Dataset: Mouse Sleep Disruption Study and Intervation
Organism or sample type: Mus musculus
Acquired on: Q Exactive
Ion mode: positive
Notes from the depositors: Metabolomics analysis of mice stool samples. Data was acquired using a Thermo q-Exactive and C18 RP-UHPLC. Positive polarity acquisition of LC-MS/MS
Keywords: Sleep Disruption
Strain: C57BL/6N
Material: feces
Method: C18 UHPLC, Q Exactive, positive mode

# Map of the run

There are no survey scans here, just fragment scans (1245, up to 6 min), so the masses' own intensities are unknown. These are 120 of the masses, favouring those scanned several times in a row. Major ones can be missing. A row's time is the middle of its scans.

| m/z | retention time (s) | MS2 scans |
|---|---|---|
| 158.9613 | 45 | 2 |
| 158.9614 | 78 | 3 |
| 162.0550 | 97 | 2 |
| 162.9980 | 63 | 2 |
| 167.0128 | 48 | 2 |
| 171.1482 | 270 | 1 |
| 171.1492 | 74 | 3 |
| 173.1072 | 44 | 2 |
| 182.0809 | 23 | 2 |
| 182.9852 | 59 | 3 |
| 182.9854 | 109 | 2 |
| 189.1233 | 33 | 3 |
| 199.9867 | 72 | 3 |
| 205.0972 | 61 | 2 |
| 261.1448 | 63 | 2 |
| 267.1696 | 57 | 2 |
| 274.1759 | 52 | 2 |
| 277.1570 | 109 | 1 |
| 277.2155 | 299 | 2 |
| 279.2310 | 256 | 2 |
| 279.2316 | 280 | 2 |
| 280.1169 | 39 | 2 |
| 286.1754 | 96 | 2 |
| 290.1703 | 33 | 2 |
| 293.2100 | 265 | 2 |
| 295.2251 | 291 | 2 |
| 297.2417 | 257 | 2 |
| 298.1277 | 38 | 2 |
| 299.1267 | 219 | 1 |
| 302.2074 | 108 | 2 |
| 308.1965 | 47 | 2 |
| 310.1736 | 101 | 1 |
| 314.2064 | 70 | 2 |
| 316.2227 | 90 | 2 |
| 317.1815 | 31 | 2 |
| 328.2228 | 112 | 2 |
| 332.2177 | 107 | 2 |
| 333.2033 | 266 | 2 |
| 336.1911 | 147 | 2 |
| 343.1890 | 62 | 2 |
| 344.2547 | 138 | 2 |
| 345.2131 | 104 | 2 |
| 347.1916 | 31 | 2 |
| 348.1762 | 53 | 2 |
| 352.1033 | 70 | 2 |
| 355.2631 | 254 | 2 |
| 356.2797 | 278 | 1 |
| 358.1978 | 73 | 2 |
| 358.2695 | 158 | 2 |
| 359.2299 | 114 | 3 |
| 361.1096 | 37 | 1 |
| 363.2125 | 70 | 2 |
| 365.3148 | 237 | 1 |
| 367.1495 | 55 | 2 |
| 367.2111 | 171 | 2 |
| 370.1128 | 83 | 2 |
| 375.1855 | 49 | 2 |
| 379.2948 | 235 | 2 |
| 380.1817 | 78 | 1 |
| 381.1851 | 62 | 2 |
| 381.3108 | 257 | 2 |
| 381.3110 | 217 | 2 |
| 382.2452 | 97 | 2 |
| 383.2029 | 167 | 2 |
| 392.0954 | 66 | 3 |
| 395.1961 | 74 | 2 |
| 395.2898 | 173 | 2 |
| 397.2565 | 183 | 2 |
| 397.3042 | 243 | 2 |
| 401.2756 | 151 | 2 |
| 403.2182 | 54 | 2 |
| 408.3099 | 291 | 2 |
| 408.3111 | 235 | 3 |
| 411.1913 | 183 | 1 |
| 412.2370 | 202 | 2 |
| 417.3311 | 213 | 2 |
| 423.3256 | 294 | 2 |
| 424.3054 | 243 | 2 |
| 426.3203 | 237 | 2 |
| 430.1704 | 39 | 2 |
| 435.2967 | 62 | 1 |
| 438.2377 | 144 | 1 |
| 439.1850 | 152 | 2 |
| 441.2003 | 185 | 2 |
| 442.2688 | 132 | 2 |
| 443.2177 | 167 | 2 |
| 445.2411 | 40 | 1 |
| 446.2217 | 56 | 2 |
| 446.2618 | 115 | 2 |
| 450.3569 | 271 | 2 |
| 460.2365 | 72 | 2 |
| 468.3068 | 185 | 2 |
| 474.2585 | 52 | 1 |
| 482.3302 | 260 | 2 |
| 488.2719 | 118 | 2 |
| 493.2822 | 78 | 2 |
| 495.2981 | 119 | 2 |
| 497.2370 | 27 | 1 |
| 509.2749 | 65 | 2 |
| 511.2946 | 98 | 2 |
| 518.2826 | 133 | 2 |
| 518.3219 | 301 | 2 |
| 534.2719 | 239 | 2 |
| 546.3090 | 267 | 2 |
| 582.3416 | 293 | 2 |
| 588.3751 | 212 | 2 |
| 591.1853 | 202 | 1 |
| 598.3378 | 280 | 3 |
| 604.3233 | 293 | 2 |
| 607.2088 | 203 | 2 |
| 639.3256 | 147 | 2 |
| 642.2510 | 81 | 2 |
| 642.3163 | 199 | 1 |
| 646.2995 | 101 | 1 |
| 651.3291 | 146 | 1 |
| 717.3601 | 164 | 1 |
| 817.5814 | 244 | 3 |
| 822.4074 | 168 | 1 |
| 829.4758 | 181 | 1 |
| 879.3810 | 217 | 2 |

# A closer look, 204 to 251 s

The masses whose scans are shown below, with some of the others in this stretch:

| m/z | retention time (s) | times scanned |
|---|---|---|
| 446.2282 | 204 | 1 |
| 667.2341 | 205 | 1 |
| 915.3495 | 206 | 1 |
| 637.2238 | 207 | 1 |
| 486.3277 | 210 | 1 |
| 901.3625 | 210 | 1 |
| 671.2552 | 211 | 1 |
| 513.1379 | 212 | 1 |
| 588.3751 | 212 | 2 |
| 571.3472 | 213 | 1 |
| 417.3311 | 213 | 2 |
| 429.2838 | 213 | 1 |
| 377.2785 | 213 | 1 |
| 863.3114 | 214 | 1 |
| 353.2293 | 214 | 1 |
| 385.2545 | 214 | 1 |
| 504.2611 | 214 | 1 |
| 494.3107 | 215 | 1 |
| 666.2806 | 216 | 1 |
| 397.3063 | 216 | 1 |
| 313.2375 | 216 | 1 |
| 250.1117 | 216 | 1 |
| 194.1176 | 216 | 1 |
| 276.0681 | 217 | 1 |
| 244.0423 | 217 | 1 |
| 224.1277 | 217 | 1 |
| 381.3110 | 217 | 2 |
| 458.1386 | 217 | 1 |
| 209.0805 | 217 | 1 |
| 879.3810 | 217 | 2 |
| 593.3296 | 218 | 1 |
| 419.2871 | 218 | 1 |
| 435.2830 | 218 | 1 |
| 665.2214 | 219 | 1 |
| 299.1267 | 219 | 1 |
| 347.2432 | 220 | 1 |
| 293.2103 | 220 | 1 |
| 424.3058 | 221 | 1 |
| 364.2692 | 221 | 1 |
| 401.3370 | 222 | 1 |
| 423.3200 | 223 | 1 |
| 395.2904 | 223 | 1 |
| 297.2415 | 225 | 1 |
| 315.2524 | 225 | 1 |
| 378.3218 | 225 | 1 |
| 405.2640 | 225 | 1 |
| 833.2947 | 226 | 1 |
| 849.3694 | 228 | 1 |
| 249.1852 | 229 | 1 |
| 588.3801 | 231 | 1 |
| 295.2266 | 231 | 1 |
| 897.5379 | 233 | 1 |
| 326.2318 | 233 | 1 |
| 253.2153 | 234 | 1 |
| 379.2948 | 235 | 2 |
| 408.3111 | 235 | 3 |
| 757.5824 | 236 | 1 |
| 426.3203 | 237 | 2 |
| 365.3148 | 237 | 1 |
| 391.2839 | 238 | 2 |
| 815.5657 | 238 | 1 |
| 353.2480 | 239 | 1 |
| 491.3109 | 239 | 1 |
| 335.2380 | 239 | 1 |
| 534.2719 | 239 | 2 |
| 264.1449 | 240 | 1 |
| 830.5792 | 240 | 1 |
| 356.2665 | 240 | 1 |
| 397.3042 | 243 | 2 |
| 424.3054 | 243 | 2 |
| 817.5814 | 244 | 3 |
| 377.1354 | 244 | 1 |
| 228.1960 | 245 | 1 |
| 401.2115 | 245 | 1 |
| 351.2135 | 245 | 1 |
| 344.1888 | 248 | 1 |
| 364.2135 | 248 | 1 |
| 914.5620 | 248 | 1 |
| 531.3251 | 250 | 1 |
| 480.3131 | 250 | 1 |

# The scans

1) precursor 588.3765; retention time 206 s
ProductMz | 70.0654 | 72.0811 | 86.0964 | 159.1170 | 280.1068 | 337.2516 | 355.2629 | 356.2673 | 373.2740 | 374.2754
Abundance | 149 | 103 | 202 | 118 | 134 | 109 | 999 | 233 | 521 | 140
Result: The ion is C30H54NO10+. Some main peaks are unassigned, so the spectrum may be mixed.

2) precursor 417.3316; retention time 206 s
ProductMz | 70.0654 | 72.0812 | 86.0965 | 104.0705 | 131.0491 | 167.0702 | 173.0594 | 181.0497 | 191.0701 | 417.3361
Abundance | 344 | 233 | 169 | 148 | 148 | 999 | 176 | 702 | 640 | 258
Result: Tentative composition C22H45N2O5+. This scan alone may not settle the call.
Peak assignments: m/z 417.3361 C22H45N2O5+ precursor; m/z 191.0701 C11H11O3+; m/z 181.0497 C9H9O4+; m/z 173.0594 C11H9O2+; m/z 167.0702 C9H11O3+; m/z 131.0491 C9H7O+; m/z 104.0705 C4H10NO2+; m/z 86.0965 C5H12N+; m/z 72.0812 C4H10N+; m/z 70.0654 C4H8N+

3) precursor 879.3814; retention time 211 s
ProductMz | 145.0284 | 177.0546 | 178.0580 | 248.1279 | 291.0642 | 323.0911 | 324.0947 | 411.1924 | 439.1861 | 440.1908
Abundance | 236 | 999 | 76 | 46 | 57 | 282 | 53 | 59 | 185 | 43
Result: Likely formula C48H54N4O12 ([M+H]+, ion C48H55N4O12+). This scan alone may not settle the call.
Peak assignments: m/z 439.1861 C24H27N2O6+; m/z 411.1924 C23H27N2O5+; m/z 291.0642 C18H11O4+; m/z 248.1279 C14H18NO3+; m/z 177.0546 C10H9O3+; m/z 145.0284 C9H5O2+

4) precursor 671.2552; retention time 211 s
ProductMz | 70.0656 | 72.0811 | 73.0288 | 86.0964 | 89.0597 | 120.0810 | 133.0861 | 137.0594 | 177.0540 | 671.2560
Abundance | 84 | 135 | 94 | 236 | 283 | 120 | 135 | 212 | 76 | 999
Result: Likely formula C35H40N2O10 ([M+Na]+, ion C35H40N2NaO10+). This ion alone may not settle the call.
Peak assignments: m/z 671.2560 C35H40N2NaO10+ precursor; m/z 177.0540 C10H9O3+; m/z 137.0594 C8H9O2+; m/z 120.0810 C8H10N+; m/z 86.0964 C5H12N+; m/z 73.0288 C3H5O2+; m/z 72.0811 C4H10N+; m/z 70.0656 C4H8N+

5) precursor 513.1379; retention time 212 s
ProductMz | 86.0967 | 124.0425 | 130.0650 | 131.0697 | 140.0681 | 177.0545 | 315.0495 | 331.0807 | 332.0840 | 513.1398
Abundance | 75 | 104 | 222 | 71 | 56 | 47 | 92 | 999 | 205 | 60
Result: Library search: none. No confident formula. Fragments with one fitting formula: 130.0650 C9H8N+, 86.0967 C5H12N+. Often a marker: 130.0650 (indole methylene); isomers are possible.

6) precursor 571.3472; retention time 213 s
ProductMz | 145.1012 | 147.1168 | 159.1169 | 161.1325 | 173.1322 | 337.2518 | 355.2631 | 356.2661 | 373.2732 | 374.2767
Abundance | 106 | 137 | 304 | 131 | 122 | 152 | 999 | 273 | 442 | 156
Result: Likely formula C30H50O10 ([M+H]+, ion C30H51O10+). Some main peaks are unassigned, so the spectrum may be mixed.

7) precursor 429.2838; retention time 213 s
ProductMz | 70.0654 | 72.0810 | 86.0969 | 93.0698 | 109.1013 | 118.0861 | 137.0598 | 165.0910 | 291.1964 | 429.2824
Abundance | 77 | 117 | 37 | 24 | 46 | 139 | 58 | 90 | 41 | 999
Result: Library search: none. No confident formula. Fragments with one fitting formula: 118.0861 C5H12NO2+, 109.1013 C8H13+, 93.0698 C7H9+, 86.0969 C5H12N+, 72.0810 C4H10N+, 70.0654 C4H8N+. Often a marker: 86.0969 (leucine or isoleucine immonium), 70.0654 (proline immonium); isomers are possible.

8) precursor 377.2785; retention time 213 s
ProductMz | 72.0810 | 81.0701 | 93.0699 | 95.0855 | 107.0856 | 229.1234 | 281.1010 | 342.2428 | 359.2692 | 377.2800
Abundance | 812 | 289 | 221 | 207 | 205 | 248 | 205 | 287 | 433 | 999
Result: Tentative composition C22H37N2O3+.
Peak assignments: m/z 377.2800 C22H37N2O3+ precursor; m/z 359.2692 C22H35N2O2+; m/z 342.2428 C22H32NO2+; m/z 107.0856 C8H11+; m/z 95.0855 C7H11+; m/z 93.0699 C7H9+; m/z 81.0701 C6H9+; m/z 72.0810 C4H10N+

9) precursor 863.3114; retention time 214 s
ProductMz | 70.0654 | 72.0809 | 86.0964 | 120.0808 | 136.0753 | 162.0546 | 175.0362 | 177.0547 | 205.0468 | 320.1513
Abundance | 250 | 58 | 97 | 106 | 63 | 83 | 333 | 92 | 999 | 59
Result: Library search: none. No confident formula. Fragments with one fitting formula: 120.0808 C8H10N+, 86.0964 C5H12N+, 72.0809 C4H10N+, 70.0654 C4H8N+. Often a marker: 70.0654 (proline immonium); isomers are possible.

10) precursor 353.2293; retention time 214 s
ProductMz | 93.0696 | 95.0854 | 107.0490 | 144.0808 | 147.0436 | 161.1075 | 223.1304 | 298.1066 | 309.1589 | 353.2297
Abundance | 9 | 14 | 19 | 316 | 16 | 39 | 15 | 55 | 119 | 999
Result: Tentative composition C18H34NaO5+.

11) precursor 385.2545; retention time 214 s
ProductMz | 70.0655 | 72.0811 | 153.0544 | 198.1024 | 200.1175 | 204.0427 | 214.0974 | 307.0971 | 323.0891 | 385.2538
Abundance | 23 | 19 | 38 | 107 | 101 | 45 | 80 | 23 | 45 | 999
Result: Tentative composition C17H33N6O4+. This spectrum alone may not be enough to confirm it.
Possible structures for C17H32N6O4 [M+H]+ (probability): leucylprolylarginine, CC(C)CC(N)C(=O)N1CCCC1C(=O)NC(CCCN=C(N)N)C(=O)O 0.08; Ile-Pro-Arg, CCC(C)C(N)C(=O)N1CCCC1C(=O)NC(CCCN=C(N)N)C(=O)O 0.03; none of these 0.89
Peak assignments: m/z 385.2538 C17H33N6O4+ precursor; m/z 200.1175 C12H14N3+; m/z 198.1024 C12H12N3+; m/z 153.0544 C8H9O3+; m/z 72.0811 C4H10N+; m/z 70.0655 C4H8N+

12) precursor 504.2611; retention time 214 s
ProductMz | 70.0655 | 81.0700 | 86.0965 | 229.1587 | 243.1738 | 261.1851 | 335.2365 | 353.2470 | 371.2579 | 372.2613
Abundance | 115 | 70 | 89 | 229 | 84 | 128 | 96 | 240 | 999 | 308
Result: The ion is C24H42NO8S+.

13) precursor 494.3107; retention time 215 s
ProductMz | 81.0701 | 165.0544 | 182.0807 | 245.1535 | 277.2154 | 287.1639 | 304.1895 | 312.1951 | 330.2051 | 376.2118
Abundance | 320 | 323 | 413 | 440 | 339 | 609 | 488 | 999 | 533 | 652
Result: Likely formula C27H43NO7 ([M+H]+, ion C27H44NO7+).
Peak assignments: m/z 376.2118 C21H30NO5+; m/z 330.2051 C20H28NO3+; m/z 304.1895 C18H26NO3+; m/z 287.1639 C18H23O3+; m/z 277.2154 C18H29O2+; m/z 245.1535 C16H21O2+; m/z 182.0807 C9H12NO3+; m/z 165.0544 C9H9O3+; m/z 81.0701 C6H9+

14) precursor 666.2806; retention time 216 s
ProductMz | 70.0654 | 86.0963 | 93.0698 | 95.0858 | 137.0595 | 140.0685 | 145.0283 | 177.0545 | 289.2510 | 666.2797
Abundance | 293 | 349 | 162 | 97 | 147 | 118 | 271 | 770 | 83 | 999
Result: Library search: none. No confident formula. Fragments with one fitting formula: 95.0858 C7H11+, 93.0698 C7H9+, 86.0963 C5H12N+, 70.0654 C4H8N+. Often a marker: 86.0963 (leucine or isoleucine immonium), 70.0654 (proline immonium); isomers are possible.

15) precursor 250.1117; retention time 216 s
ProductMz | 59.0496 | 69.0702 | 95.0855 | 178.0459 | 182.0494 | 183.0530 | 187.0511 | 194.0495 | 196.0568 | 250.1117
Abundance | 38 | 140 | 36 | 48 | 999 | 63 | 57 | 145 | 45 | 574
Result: Tentatively N-(3-methylbut-2-enyl)-2-methylsulfanyl-7H-purin-6-amine, CSc1nc(NCC=C(C)C)c2[nH]cnc2n1 (C11H15N5S, [M+H]+).
Possible structures for C11H15N5S [M+H]+ (probability): N-(3-methylbut-2-enyl)-2-methylsulfanyl-7H-purin-6-amine, CSc1nc(NCC=C(C)C)c2[nH]cnc2n1 0.59; none of these 0.41
Peak assignments: m/z 250.1117 C11H16N5S+ precursor; m/z 194.0495 C7H8N5S+; m/z 182.0494 C6H8N5S+; m/z 69.0702 C5H9+

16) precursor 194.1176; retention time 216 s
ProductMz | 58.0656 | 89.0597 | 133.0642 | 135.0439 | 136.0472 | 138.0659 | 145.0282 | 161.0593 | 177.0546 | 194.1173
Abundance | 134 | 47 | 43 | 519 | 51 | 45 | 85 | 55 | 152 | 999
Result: Tentative composition C11H16NO2+.
Possible structures for C11H16NO2 [M]+ (probability): (4-carboxyphenyl)methyl-trimethylazanium, C[N+](C)(C)Cc1ccc(C(=O)O)cc1 0.16; none of these 0.84
Peak assignments: m/z 194.1173 C11H16NO2+ precursor; m/z 135.0439 C8H7O2+; m/z 133.0642 C9H9O+; m/z 58.0656 C3H8N+

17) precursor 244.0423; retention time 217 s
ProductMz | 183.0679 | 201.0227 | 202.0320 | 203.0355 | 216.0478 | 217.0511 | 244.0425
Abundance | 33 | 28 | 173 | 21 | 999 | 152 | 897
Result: Likely formula C13H9NO2S ([M+H]+, ion C13H10NO2S+).
Peak assignments: m/z 244.0425 C13H10NO2S+ precursor; m/z 216.0478 C12H10NOS+; m/z 202.0320 C11H8NOS+

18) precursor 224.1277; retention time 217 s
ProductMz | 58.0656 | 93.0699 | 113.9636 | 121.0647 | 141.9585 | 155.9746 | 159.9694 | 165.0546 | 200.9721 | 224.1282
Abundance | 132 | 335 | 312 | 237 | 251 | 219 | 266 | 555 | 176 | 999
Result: The ion is C12H18NO3+.

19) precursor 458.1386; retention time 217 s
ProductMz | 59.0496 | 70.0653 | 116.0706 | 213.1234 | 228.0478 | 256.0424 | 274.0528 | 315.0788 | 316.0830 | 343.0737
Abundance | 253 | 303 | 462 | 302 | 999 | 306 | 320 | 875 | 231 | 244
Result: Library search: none. Formula candidates: C22H24N3O6S+, score 0.11. Fragments with one fitting formula: 116.0706 C5H10NO2+, 70.0653 C4H8N+, 59.0496 C3H7O+. Often a marker: 70.0653 (proline immonium); isomers are possible.

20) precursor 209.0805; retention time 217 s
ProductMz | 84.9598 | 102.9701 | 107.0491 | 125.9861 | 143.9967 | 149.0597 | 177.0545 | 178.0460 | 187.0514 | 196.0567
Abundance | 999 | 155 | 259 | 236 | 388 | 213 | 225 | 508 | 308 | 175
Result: The ion is C11H13O4+. Some main peaks are unassigned, so the spectrum may be mixed.

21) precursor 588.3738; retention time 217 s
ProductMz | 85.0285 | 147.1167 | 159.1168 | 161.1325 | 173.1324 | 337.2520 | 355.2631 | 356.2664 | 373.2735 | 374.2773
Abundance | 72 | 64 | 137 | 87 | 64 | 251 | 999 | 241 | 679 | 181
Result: Elutes with scan 6, and the two masses fit one molecule, C30H50O10, as [M+H]+ there and [M+NH4]+ here. That would make the ion C30H54NO10+.

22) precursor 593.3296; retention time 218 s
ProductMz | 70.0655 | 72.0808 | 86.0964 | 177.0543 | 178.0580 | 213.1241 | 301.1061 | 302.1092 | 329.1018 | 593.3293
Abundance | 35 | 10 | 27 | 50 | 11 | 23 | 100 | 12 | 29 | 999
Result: Comes out with scan 6, and together they fit one molecule, C30H50O10, as [M+H]+ there and [M+Na]+ here. From this scan alone: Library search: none. No confident formula. Fragments with one fitting formula: 86.0964 C5H12N+, 72.0808 C4H10N+, 70.0655 C4H8N+. Often a marker: 86.0964 (leucine or isoleucine immonium), 70.0655 (proline immonium); isomers are possible.

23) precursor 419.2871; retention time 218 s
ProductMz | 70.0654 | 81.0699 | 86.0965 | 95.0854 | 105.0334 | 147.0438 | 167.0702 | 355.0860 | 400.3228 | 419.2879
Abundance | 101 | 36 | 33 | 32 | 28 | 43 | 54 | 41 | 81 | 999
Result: Tentative composition C22H40N2NaO4+. This ion alone may not settle the call.
Peak assignments: m/z 419.2879 C22H40N2NaO4+ precursor; m/z 167.0702 C9H11O3+; m/z 147.0438 C9H7O2+; m/z 105.0334 C7H5O+; m/z 95.0854 C7H11+; m/z 86.0965 C5H12N+; m/z 81.0699 C6H9+; m/z 70.0654 C4H8N+

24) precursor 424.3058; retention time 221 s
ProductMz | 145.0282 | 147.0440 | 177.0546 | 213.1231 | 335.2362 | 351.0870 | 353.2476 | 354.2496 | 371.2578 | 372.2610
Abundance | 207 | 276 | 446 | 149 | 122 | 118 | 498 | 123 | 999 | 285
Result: Likely formula C24H38O5 ([M+NH4]+, ion C24H42NO5+).
Possible structures for C24H38O5 [M+NH4]+ (probability): 3-alpha-7-beta-12-keto, CC(CCC(=O)O)C1CCC2C3C(O)CC4CC(O)CCC4(C)C3CC(=O)C12C 0.26; 7-Ketodeoxycholic acid, CC(CCC(=O)O)C1CCC2C3C(=O)CC4CC(O)CCC4(C)C3CC(O)C12C 0.15; 3beta,7alpha,12alpha-Trihydroxychol-5-en-24-oic Acid, CC(CCC(=O)O)C1CCC2C3C(O)C=C4CC(O)CCC4(C)C3CC(O)C12C 0.06; 3-Dehydrocholic acid, CC(CCC(=O)O)C1CCC2C3C(O)CC4CC(=O)CCC4(C)C3CC(O)C12C 0.03; none of these 0.50
Peak assignments: m/z 371.2578 C24H35O3+; m/z 353.2476 C24H33O2+; m/z 335.2362 C24H31O+; m/z 177.0546 C10H9O3+; m/z 147.0440 C9H7O2+; m/z 145.0282 C9H5O2+

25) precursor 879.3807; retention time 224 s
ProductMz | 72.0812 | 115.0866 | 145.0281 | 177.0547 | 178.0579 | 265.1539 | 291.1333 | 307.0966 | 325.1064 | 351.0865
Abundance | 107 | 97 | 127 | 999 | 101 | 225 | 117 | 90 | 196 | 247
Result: Tentative composition C48H55N4O12+.
Peak assignments: m/z 291.1333 C15H19N2O4+; m/z 265.1539 C14H21N2O3+; m/z 177.0547 C10H9O3+; m/z 145.0281 C9H5O2+; m/z 115.0866 C5H11N2O+; m/z 72.0812 C4H10N+

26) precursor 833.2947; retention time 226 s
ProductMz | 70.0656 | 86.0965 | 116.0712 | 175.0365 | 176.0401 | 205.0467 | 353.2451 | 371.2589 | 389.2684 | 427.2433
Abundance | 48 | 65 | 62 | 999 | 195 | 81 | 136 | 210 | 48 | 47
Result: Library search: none. No confident formula. Fragments with one fitting formula: 116.0712 C5H10NO2+, 86.0965 C5H12N+.

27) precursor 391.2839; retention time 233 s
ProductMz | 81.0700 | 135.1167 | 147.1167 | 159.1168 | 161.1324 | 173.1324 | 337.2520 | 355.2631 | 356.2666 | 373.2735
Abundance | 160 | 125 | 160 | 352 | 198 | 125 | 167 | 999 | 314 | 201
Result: Likely cholic acid, CC(CCC(=O)O)C1CCC2C3C(O)CC4CC(O)CCC4(C)C3CC(O)C12C or a close isomer (C24H40O5, [M+H-H2O]+). Class: Steroids and steroid derivatives.
Possible structures (probability): cholic acid, CC(CCC(=O)O)C1CCC2C3C(O)CC4CC(O)CCC4(C)C3CC(O)C12C as [M+H-H2O]+ 0.35; CC(CCC(=O)O)C1CCC2C3CCC4CC(O)CCC4(C)C34OC4CC12C as [M+H]+ 0.04; 3beta-Hydroxy-11-oxo-5beta-cholan-24-oic Acid, CC(CCC(=O)O)C1CCC2C3CCC4CC(O)CCC4(C)C3C(=O)CC12C as [M+H]+ 0.04; CC(CCC(=O)O)C1CCC2C3C(O)CC4CC(O)CCC4(C)C3C(O)CC12C as [M+H-H2O]+ 0.04; 3alpha,12alpha,15alpha-Trihydroxy-5beta-cholan-24-oic Acid, CC(CCC(=O)O)C1CC(O)C2C3CCC4CC(O)CCC4(C)C3CC(O)C12C as [M+H-H2O]+ 0.04; none of these 0.49
Peak assignments: m/z 373.2735 C24H37O3+; m/z 355.2631 C24H35O2+; m/z 337.2520 C24H33O+; m/z 173.1324 C13H17+; m/z 161.1324 C12H17+; m/z 159.1168 C12H15+; m/z 147.1167 C11H15+; m/z 135.1167 C10H15+; m/z 81.0700 C6H9+

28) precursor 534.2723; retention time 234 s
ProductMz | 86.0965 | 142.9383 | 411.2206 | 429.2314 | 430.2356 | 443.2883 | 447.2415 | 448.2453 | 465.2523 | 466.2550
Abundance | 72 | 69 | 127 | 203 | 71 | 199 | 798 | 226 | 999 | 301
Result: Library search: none. Formula candidates: C25H44NO9S+, score 0.37. Fragments with one fitting formula: 86.0965 C5H12N+.

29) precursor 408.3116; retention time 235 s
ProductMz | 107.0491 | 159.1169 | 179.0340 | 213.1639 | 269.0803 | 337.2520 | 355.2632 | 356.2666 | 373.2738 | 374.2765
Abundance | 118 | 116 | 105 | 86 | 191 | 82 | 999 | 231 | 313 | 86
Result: Tentatively 7alpha-hydroxy-3-oxo-5beta-cholan-24-oate, CC(CCC(=O)O)C1CCC2C3C(O)CC4CC(=O)CCC4(C)C3CCC12C or a related isomer (C24H38O4, [M+NH4]+).
Peak assignments: m/z 373.2738 C24H37O3+; m/z 355.2632 C24H35O2+; m/z 337.2520 C24H33O+; m/z 213.1639 C16H21+; m/z 179.0340 C9H7O4+; m/z 159.1169 C12H15+; m/z 107.0491 C7H7O+

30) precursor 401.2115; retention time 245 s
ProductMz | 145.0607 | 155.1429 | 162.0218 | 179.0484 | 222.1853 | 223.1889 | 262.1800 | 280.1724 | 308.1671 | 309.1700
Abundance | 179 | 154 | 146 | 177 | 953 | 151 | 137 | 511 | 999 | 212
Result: Likely formula C19H32N2O5S ([M+H]+, ion C19H33N2O5S+).
Peak assignments: m/z 308.1671 C17H26NO2S+; m/z 280.1724 C16H26NOS+; m/z 262.1800 C16H24NO2+; m/z 222.1853 C14H24NO+; m/z 162.0218 C5H8NO3S+; m/z 155.1429 C10H19O+; m/z 145.0607 C5H9N2O3+

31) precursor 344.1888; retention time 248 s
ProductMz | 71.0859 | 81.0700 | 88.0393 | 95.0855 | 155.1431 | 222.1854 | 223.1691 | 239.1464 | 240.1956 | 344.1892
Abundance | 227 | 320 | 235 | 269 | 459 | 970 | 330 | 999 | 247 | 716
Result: Likely formula C17H29NO4S ([M+H]+, ion C17H30NO4S+).
Peak assignments: m/z 344.1892 C17H30NO4S+ precursor; m/z 240.1956 C14H26NO2+; m/z 239.1464 C14H23OS+; m/z 223.1691 C14H23O2+; m/z 222.1854 C14H24NO+; m/z 155.1431 C10H19O+; m/z 95.0855 C7H11+; m/z 88.0393 C3H6NO2+; m/z 81.0700 C6H9+; m/z 71.0859 C5H11+

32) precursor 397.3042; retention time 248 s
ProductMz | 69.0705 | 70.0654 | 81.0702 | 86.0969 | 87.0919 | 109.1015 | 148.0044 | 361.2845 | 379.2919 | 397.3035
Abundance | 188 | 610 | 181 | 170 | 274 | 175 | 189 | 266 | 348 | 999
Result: Tentative composition C22H41N2O4+.
Peak assignments: m/z 397.3035 C22H41N2O4+ precursor; m/z 361.2845 C22H37N2O2+; m/z 109.1015 C8H13+; m/z 87.0919 C4H11N2+; m/z 86.0969 C5H12N+; m/z 81.0702 C6H9+; m/z 70.0654 C4H8N+; m/z 69.0705 C5H9+

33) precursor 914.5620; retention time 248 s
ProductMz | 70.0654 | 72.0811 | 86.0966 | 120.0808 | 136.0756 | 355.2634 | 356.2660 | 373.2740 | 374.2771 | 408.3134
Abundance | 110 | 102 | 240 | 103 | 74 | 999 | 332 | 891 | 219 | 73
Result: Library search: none. No confident formula. Fragments with one fitting formula: 120.0808 C8H10N+, 86.0966 C5H12N+, 72.0811 C4H10N+, 70.0654 C4H8N+. Often a marker: 86.0966 (leucine or isoleucine immonium); isomers are possible.

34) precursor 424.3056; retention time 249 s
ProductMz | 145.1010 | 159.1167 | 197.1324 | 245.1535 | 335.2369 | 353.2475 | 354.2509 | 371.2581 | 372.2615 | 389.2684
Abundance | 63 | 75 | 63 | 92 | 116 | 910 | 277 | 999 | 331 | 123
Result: Likely 3-Dehydrocholic acid, CC(CCC(=O)O)C1CCC2C3C(O)CC4CC(=O)CCC4(C)C3CC(O)C12C or a close isomer (C24H38O5, [M+NH4]+).
Possible structures for C24H38O5 [M+NH4]+ (probability): 3-Dehydrocholic acid, CC(CCC(=O)O)C1CCC2C3C(O)CC4CC(=O)CCC4(C)C3CC(O)C12C 0.38; none of these 0.62
Peak assignments: m/z 389.2684 C24H37O4+; m/z 371.2581 C24H35O3+; m/z 353.2475 C24H33O2+; m/z 335.2369 C24H31O+; m/z 197.1324 C15H17+; m/z 159.1167 C12H15+; m/z 145.1010 C11H13+

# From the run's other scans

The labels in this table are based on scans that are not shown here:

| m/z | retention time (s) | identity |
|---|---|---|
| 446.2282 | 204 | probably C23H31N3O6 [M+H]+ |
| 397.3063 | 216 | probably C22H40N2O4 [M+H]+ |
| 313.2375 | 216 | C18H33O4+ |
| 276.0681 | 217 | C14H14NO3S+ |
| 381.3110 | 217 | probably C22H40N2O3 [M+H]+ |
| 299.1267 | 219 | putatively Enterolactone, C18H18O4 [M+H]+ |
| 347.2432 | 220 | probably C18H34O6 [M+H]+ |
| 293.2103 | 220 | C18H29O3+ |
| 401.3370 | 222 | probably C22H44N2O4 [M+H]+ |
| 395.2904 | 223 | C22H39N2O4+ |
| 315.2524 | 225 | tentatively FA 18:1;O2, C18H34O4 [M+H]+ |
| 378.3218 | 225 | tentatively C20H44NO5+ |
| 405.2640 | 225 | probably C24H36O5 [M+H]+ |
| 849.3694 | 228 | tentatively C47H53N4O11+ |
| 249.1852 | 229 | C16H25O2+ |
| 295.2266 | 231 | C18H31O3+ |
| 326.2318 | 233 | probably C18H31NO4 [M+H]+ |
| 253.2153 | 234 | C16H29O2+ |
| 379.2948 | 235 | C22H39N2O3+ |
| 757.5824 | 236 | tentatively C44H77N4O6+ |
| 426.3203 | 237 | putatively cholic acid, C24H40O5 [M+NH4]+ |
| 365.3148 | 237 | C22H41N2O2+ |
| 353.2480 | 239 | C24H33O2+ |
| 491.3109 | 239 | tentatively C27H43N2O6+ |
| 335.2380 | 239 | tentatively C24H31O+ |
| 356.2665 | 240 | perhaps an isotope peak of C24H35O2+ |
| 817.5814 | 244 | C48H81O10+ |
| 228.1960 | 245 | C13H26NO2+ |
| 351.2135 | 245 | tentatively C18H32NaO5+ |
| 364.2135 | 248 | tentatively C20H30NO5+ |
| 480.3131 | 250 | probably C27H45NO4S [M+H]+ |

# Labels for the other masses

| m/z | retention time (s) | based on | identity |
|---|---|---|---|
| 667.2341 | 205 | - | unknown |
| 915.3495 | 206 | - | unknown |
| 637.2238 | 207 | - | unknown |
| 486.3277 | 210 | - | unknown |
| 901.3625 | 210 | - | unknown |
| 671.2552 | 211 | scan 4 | probably C35H40N2O10 [M+Na]+ |
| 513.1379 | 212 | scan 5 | unknown |
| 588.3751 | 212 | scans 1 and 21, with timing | probably [M+NH4]+ of the molecule that gives 571.3472 (C30H50O10) |
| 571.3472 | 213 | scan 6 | probably C30H50O10 [M+H]+ (the spectrum may be mixed) |
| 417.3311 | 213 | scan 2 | tentatively C22H45N2O5+ |
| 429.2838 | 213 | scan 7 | unknown |
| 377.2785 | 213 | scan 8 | tentatively C22H37N2O3+ |
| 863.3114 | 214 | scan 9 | unknown |
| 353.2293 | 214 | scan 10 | tentatively C18H34NaO5+ |
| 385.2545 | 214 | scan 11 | tentatively C17H33N6O4+ |
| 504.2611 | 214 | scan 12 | probably C24H42NO8S+ |
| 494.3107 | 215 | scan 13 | probably C27H43NO7 [M+H]+ |
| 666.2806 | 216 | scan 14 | unknown |
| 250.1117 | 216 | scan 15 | tentatively N-(3-methylbut-2-enyl)-2-methylsulfanyl-7H-purin-6-amine, C11H15N5S [M+H]+ |
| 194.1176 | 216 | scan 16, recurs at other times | tentatively C11H16NO2+ (perhaps background, or a peak's tail) |
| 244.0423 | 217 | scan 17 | probably C13H9NO2S [M+H]+ |
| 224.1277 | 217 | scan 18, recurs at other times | probably C12H18NO3+ (perhaps background, or a peak's tail) |
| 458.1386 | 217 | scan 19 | unknown |
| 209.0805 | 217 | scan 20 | probably C11H13O4+ (the spectrum may be mixed) |
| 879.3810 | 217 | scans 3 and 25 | probably C48H54N4O12 [M+H]+ |
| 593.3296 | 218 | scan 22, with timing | probably [M+Na]+ of the molecule that gives 571.3472 (C30H50O10) |
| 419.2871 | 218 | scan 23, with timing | probably [M+Na]+ of the molecule that gives 397.3063 (C22H40N2O4) |
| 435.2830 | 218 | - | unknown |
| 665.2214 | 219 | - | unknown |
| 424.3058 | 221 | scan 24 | probably C24H38O5 [M+NH4]+ |
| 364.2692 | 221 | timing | probably [M+NH4]+ of the molecule that gives 347.2432 (C18H34O6) |
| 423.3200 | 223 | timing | probably [M+Na]+ of the molecule that gives 401.3370 (C22H44N2O4) |
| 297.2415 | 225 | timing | probably [M+H-H2O]+ of the molecule that gives 315.2524 (tentatively FA 18:1;O2) |
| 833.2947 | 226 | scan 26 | unknown |
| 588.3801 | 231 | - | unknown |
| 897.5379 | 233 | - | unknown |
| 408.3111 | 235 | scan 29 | tentatively 7alpha-hydroxy-3-oxo-5beta-cholan-24-oate or an isomer, C24H38O4 [M+NH4]+ |
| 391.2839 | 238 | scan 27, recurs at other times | likely cholic acid or an isomer, C24H40O5 [M+H-H2O]+ (perhaps background, or a peak's tail) |
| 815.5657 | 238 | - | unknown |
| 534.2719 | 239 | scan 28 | unknown |
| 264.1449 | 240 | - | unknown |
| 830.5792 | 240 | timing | probably [2M+NH4]+ of the molecule that gives 424.3054 (likely 3-Dehydrocholic acid or an isomer) |
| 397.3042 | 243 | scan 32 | tentatively C22H41N2O4+ |
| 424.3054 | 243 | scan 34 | likely 3-Dehydrocholic acid or an isomer, C24H38O5 [M+NH4]+ |
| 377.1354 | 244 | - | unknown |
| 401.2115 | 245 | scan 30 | probably C19H32N2O5S [M+H]+ |
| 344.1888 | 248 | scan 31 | probably C17H29NO4S [M+H]+ |
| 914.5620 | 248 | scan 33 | unknown |
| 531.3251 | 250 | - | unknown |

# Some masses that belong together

- At 213 s, 3 masses probably come from one molecule, C30H50O10: 571.3472 [M+H]+, 593.3296 [M+Na]+ and 588.3751 [M+NH4]+.
- At 216 s, 2 masses probably come from one molecule, C22H40N2O4: 397.3063 [M+H]+ and 419.2871 [M+Na]+.
- At 220 s, 2 masses probably come from one molecule, C18H34O6: 347.2432 [M+H]+ and 364.2692 [M+NH4]+.
- At 222 s, 2 masses probably come from one molecule, C22H44N2O4: 401.3370 [M+H]+ and 423.3200 [M+Na]+.
- At 225 s, 2 masses probably come from one molecule, tentatively FA 18:1;O2 (C18H34O4): 315.2524 [M+H]+ and 297.2415 [M+H-H2O]+.
- At 243 s, 2 masses probably come from one molecule, likely 3-Dehydrocholic acid or an isomer (C24H38O5): 424.3054 [M+NH4]+ and 830.5792 [2M+NH4]+.